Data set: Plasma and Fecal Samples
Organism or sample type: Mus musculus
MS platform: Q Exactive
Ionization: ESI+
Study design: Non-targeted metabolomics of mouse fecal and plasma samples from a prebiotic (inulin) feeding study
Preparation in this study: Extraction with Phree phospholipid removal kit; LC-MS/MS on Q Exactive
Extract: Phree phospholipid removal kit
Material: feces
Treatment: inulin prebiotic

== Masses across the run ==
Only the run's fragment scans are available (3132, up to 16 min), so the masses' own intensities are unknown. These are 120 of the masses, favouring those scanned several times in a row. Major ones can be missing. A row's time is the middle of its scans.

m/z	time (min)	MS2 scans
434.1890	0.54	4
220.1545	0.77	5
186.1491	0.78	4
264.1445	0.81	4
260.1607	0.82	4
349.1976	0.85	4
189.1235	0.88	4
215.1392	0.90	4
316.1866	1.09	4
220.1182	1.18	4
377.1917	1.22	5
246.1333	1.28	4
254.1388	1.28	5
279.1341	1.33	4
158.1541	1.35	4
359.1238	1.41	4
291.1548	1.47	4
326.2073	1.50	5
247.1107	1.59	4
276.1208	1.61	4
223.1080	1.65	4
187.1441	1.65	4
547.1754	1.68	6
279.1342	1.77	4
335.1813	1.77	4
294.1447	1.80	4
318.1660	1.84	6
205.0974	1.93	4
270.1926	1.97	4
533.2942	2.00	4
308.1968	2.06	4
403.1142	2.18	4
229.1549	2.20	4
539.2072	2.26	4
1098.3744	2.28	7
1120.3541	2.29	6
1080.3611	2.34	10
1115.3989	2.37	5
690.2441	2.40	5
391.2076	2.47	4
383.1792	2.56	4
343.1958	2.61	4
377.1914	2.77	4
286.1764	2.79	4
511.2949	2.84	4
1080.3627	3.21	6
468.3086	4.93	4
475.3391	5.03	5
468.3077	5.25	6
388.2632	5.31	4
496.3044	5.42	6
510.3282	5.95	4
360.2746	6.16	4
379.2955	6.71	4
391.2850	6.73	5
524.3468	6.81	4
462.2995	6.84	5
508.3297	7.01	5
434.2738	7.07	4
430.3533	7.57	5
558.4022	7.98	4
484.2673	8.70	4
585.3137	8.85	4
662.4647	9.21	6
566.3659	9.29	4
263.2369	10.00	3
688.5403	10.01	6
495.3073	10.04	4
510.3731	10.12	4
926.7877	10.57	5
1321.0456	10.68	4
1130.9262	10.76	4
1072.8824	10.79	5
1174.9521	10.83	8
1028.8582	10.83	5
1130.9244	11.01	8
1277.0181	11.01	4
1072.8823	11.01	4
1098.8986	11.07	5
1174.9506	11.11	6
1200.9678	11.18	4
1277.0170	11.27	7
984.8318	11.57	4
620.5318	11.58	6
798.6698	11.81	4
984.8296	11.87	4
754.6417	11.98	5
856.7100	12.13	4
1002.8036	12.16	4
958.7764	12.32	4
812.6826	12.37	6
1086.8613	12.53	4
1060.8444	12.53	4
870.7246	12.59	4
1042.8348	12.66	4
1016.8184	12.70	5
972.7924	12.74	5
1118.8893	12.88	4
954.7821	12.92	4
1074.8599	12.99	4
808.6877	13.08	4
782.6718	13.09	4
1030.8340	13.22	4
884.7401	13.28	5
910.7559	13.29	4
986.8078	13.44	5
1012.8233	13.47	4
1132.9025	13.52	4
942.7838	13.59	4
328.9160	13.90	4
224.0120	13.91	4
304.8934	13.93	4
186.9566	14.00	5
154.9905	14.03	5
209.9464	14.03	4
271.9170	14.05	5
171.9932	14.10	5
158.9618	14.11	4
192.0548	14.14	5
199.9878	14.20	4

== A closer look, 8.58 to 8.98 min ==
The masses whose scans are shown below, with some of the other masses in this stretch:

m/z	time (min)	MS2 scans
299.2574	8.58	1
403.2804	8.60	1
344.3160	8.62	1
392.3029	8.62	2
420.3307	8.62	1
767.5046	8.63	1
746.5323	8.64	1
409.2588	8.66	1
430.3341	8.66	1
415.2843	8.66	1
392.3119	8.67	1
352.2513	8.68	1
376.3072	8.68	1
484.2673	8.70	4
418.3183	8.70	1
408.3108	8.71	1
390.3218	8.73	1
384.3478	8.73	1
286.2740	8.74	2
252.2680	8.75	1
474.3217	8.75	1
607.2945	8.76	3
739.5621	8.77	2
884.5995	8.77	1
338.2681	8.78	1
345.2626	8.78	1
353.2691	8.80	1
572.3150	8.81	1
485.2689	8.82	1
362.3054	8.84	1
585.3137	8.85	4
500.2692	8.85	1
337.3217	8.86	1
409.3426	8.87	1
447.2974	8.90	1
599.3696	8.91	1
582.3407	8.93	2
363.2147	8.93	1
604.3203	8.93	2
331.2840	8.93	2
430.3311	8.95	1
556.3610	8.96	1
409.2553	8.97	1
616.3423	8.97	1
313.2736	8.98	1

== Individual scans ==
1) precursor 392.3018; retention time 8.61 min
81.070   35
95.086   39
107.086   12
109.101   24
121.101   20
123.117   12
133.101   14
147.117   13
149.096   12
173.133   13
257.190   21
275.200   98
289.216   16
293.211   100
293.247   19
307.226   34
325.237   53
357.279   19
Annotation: Fragments: 325.237 C19H33O4+, 293.211 C18H29O3+, 275.200 C18H27O2+. Likely formula C20H38O6 ([M+NH4]+, ion C20H42NO6+).
Structure candidates for C20H38O6 [M+NH4]+, most likely first:
  Dimethyl (+/-)-phloionate, COC(=O)CCCCCCCC(O)C(O)CCCCCCCC(=O)OC, p=20%
  none of these, p=80%

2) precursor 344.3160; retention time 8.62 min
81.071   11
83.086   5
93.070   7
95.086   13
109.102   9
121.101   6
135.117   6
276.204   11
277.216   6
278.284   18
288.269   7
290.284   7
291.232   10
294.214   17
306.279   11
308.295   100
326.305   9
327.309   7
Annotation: Likely formula C20H41NO3 ([M+H]+, ion C20H42NO3+).

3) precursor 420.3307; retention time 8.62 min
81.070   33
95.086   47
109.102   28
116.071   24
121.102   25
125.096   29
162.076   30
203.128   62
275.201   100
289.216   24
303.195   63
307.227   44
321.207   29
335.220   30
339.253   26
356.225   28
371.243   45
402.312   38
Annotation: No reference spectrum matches. No confident formula. By mass alone: 125.096 C8H13O+, 121.102 C9H13+, 109.102 C8H13+, 95.086 C7H11+, 81.070 C6H9+.

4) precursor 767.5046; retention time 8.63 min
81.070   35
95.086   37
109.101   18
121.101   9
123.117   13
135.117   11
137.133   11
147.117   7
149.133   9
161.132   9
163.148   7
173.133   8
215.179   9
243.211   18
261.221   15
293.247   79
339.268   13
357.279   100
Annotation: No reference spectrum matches. No confident formula. By mass alone: 135.117 C10H15+, 123.117 C9H15+, 109.101 C8H13+, 95.086 C7H11+, 81.070 C6H9+.

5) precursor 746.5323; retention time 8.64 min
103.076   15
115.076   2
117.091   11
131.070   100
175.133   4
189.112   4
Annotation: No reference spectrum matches. Candidate ion formulas, none certain: C40H77NO9P+ 0.83. The first would be C40H76NO9P as [M+H]+. Assuming C40H77NO9P+: assigned product ions: 131.070 C6H11O3+, 117.091 C6H13O2+, 103.076 C5H11O2+.

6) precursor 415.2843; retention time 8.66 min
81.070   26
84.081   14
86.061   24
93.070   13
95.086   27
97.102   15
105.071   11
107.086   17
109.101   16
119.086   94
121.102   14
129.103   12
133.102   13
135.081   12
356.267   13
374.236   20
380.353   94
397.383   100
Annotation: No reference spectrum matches. No confident formula. By mass alone: 119.086 C9H11+, 107.086 C8H11+, 95.086 C7H11+, 86.061 C4H8NO+, 81.070 C6H9+.

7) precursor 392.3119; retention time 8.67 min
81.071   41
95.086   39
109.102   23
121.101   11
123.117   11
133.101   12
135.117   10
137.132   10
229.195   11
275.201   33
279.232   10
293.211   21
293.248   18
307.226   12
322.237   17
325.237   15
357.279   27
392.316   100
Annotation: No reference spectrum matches. Candidate ion formulas, none certain: C19H42N3O5+ 0.28. By mass alone: 133.101 C10H13+, 121.101 C9H13+, 109.102 C8H13+, 95.086 C7H11+, 81.071 C6H9+.

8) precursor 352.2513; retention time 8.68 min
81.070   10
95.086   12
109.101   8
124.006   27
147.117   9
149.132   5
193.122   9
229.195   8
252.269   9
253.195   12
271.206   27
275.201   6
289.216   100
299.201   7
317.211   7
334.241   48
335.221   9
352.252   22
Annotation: Composition C17H38NO4S+; not identified further. This scan alone may not settle the call. Much of the strong signal is not assigned to this ion.

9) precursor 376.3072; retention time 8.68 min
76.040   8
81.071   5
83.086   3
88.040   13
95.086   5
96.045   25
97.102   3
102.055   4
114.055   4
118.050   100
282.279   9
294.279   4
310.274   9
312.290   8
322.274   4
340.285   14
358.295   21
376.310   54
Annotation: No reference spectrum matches. Candidate ion formulas, none certain: C20H42NO5+ 0.81. The first would be C20H41NO5 as [M+H]+. Assuming C20H42NO5+: peaks explained: 118.050 C4H8NO3+, 96.045 C5H6NO+.

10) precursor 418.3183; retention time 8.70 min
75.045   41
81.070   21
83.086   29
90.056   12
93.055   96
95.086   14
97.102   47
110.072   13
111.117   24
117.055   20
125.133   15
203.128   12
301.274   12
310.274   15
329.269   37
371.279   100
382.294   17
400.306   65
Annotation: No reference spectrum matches. No confident formula. By mass alone: 111.117 C8H15+, 97.102 C7H13+, 93.055 C3H9O3+, 83.086 C6H11+, 75.045 C3H7O2+.

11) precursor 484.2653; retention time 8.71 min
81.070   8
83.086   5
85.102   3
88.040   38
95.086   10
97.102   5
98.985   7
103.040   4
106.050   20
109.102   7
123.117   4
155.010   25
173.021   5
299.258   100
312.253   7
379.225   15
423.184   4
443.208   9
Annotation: Fragment formulas: 299.258 C18H35O3+, 155.010 C3H8O5P+, 88.040 C3H6NO2+. A weak lead: LPS 15:0, C21H42NO9P, [M+H]+.

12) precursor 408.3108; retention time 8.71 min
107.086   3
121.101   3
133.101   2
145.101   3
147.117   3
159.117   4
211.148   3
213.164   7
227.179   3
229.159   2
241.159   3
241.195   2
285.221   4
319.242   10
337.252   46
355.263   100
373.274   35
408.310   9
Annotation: Assigned ions: 373.274 C24H37O3+, 355.263 C24H35O2+, 337.252 C24H33O+. Likely formula C24H38O4 ([M+NH4]+, ion C24H42NO4+).
Structure candidates for C24H38O4 [M+NH4]+, most likely first:
  12alpha-hydroxy-3-oxo-5beta-cholan-24-oate, CC(CCC(=O)O)C1CCC2C3CCC4CC(=O)CCC4(C)C3CC(O)C12C, p=28%
  7alpha-hydroxy-3-oxo-5beta-cholan-24-oate, CC(CCC(=O)O)C1CCC2C3C(O)CC4CC(=O)CCC4(C)C3CCC12C, p=21%
  CC(CCC(=O)O)C1CCC2C3CC(=O)C4CC(O)CCC4(C)C3CCC12C, p=3%
  none of these, p=48%

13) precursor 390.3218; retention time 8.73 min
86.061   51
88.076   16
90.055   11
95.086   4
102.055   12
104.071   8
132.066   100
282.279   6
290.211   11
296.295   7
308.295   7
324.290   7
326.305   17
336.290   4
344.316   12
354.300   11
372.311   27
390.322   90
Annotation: Peaks explained: 372.311 C21H42NO4+, 326.305 C20H40NO2+, 132.066 C5H10NO3+, 86.061 C4H8NO+. Likely formula C21H43NO5 ([M+H]+, ion C21H44NO5+).
Structure candidates for C21H43NO5 [M+H]+, most likely first:
  CCCCCCCCCCCCCCC(O)C(O)C(CO)NC(C)C(=O)O (in silico), p=18%
  none of these, p=82%

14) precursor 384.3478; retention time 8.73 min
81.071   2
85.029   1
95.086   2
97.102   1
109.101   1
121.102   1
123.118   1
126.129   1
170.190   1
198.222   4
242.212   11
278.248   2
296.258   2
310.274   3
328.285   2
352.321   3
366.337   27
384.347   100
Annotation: Fragment formulas: 366.337 C23H44NO2+, 310.274 C19H36NO2+, 242.212 C14H28NO2+, 198.222 C13H28N+. Tentatively 18-oxo-18-(pentylamino)octadecanoic acid, CCCCCNC(=O)CCCCCCCCCCCCCCCCC(=O)O or a related isomer (C23H45NO3, [M+H]+).
Structure candidates for C23H45NO3 [M+H]+, most likely first:
  18-oxo-18-(pentylamino)octadecanoic acid, CCCCCNC(=O)CCCCCCCCCCCCCCCCC(=O)O, p=9%
  Serinolamide A, CCCCCCCCCCCCCC=CCCC(=O)N(C)C(CO)COC, p=4%
  16-(heptylamino)-16-oxohexadecanoic acid, CCCCCCCNC(=O)CCCCCCCCCCCCCCC(=O)O, p=3%
  none of these, p=84%

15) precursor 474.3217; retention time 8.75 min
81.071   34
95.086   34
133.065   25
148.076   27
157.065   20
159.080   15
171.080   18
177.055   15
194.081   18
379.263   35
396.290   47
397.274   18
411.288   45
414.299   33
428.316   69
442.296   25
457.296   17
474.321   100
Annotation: Peaks explained: 428.316 C27H42NO3+, 411.288 C27H39O3+, 396.290 C26H38NO2+, 379.263 C26H35O2+. Ion formula probably C28H44NO5+.

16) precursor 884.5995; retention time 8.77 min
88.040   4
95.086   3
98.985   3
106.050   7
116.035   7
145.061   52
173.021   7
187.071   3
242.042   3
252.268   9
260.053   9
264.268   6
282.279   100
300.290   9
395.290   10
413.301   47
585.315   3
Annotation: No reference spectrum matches. No confident formula. By mass alone: 145.061 C5H9N2O3+, 116.035 C4H6NO3+, 106.050 C3H8NO3+.

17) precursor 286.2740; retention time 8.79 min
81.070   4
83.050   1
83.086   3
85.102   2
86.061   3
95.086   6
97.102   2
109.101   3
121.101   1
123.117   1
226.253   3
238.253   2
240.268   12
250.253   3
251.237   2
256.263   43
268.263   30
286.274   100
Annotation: Peaks explained: 268.263 C17H34NO+, 256.263 C16H34NO+, 250.253 C17H32N+, 240.268 C16H34N+, 95.086 C7H11+, 81.070 C6H9+. Composition C17H36NO2+; not identified further.

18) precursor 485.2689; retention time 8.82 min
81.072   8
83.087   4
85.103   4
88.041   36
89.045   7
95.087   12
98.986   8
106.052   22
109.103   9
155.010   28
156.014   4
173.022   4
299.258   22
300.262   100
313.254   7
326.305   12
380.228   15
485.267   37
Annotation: Ion formula probably C21H43NO9P+. The selected precursor is its M+1 isotope peak.

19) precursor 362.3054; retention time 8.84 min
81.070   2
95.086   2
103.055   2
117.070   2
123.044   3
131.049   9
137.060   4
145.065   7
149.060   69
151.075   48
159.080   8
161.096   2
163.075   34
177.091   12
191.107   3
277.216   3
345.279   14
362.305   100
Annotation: Peaks explained: 345.279 C23H37O2+, 177.091 C11H13O2+, 163.075 C10H11O2+, 151.075 C9H11O2+, 149.060 C9H9O2+, 131.049 C9H7O+. Composition C23H40NO2+; not identified further. Class: Carboxylic acids and derivatives.

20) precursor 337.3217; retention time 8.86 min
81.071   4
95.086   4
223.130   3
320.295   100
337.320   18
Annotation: Fragments: 320.295 C21H38NO+, 95.086 C7H11+, 81.071 C6H9+. Composition C21H41N2O+; not identified further.

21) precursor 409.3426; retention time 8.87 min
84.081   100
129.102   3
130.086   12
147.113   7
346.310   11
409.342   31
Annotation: Fragment formulas: 346.310 C23H40NO+, 147.113 C6H15N2O2+, 130.086 C6H12NO2+, 84.081 C5H10N+. Likely formula C24H44N2O3 ([M+H]+, ion C24H45N2O3+). Class: Carboxylic acids and derivatives.

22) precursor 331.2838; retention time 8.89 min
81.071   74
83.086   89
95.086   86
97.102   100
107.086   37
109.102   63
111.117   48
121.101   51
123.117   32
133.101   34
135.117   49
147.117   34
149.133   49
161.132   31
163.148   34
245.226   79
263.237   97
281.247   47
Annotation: Fragments: 263.237 C18H31O+, 245.226 C18H29+, 97.102 C7H13+, 95.086 C7H11+, 83.086 C6H11+, 81.071 C6H9+. Likely formula C19H38O4 ([M+H]+, ion C19H39O4+).
Structure candidates for C19H38O4 [M+H]+, most likely first:
  methyl 10,18-dihydroxyoctadecanoate, COC(=O)CCCCCCCCC(O)CCCCCCCCO, p=17%
  methyl 9,18-dihydroxyoctadecanoate, COC(=O)CCCCCCCC(O)CCCCCCCCCO, p=16%
  methyl 9,10-dihydroxyoctadecanoate, CCCCCCCCC(O)C(O)CCCCCCCC(=O)OC, p=6%
  none of these, p=61%

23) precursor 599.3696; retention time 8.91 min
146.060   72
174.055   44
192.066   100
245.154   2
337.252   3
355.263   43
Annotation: Fragments: 355.263 C24H35O2+, 192.066 C10H10NO3+, 174.055 C10H8NO2+, 146.060 C9H8NO+. Likely formula C34H47NO7 ([M+NH4]+, ion C34H51N2O7+).
Structure candidates for C34H47NO7 [M+NH4]+, most likely first:
  CC(CCC(=O)O)C1CCC2C3C(O)CC4CC(OC(=O)CC5C(=O)Nc6ccccc65)CCC4(C)C3CC(O)C12C (in silico), p=15%
  none of these, p=85%

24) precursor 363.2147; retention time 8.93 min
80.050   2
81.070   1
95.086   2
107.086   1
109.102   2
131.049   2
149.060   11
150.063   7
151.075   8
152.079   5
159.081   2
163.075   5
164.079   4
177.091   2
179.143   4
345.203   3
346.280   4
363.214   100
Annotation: Composition C19H32NaO5+; not identified further. Another ion of the same compound would help confirm this.

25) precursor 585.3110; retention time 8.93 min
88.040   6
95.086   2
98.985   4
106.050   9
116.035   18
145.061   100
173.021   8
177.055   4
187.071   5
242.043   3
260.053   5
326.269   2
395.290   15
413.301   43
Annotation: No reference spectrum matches. No confident formula. By mass alone: 145.061 C5H9N2O3+, 116.035 C4H6NO3+, 106.050 C3H8NO3+, 88.040 C3H6NO2+.

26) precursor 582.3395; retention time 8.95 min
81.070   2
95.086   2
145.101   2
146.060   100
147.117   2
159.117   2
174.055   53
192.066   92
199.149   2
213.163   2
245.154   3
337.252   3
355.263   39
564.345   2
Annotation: Likely formula C34H47NO7 ([M+H]+, ion C34H48NO7+). This scan alone may not settle the call.
Structure candidates for C34H47NO7 [M+H]+, most likely first:
  CC(CCC(=O)O)C1CCC2C3C(O)CC4CC(OC(=O)CC5C(=O)Nc6ccccc65)CCC4(C)C3CC(O)C12C (in silico), p=13%
  none of these, p=87%

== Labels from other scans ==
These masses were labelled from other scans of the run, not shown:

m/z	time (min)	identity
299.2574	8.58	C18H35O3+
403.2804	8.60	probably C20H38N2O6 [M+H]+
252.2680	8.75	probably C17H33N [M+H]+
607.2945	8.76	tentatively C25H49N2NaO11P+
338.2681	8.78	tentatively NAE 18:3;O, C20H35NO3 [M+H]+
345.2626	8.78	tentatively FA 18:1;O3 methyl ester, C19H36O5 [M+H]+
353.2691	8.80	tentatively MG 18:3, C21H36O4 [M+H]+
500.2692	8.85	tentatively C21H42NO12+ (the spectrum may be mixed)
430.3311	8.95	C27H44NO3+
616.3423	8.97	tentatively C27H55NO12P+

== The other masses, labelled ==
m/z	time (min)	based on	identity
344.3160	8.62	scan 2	probably C20H41NO3 [M+H]+
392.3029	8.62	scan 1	probably C20H38O6 [M+NH4]+
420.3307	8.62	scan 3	unknown
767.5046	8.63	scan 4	unknown
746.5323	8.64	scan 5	unknown
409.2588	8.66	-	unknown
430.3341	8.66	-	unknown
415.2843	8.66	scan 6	unknown
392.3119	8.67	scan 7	unknown
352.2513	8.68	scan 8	probably C17H38NO4S+ (the spectrum may be mixed)
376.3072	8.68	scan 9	unknown
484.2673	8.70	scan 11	tentatively LPS 15:0, C21H42NO9P [M+H]+
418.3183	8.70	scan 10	unknown
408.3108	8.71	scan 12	probably C24H38O4 [M+NH4]+
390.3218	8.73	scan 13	probably C21H43NO5 [M+H]+
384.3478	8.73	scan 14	tentatively 18-oxo-18-(pentylamino)octadecanoic acid or an isomer, C23H45NO3 [M+H]+
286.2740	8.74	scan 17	C17H36NO2+
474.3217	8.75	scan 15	tentatively C28H44NO5+
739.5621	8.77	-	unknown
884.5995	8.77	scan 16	unknown
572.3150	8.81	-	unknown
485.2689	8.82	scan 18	perhaps an isotope peak of C21H43NO9P+
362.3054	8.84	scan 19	C23H40NO2+
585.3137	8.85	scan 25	unknown
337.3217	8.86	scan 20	C21H41N2O+
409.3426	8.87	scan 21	probably C24H44N2O3 [M+H]+
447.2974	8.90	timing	probably [M+K]+ of the molecule that gives 409.3426 (C24H44N2O3)
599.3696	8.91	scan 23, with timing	probably [M+NH4]+ of the molecule that gives 582.3407 (C34H47NO7)
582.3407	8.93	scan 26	probably C34H47NO7 [M+H]+
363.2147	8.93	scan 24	probably C19H32NaO5+
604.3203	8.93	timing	probably [M+Na]+ of the molecule that gives 582.3407 (C34H47NO7)
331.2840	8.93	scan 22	probably C19H38O4 [M+H]+
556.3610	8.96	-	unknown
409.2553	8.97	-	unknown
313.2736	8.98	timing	probably [M+H-H2O]+ of the molecule that gives 331.2840 (C19H38O4)

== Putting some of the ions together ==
- At 8.87 min, 2 masses probably come from one molecule, C24H44N2O3: 409.3426 [M+H]+ and 447.2974 [M+K]+.
- At 8.93 min, 3 masses probably come from one molecule, C34H47NO7: 582.3407 [M+H]+, 604.3203 [M+Na]+ and 599.3696 [M+NH4]+.
- At 8.93 min, 2 masses probably come from one molecule, C19H38O4: 331.2840 [M+H]+ and 313.2736 [M+H-H2O]+.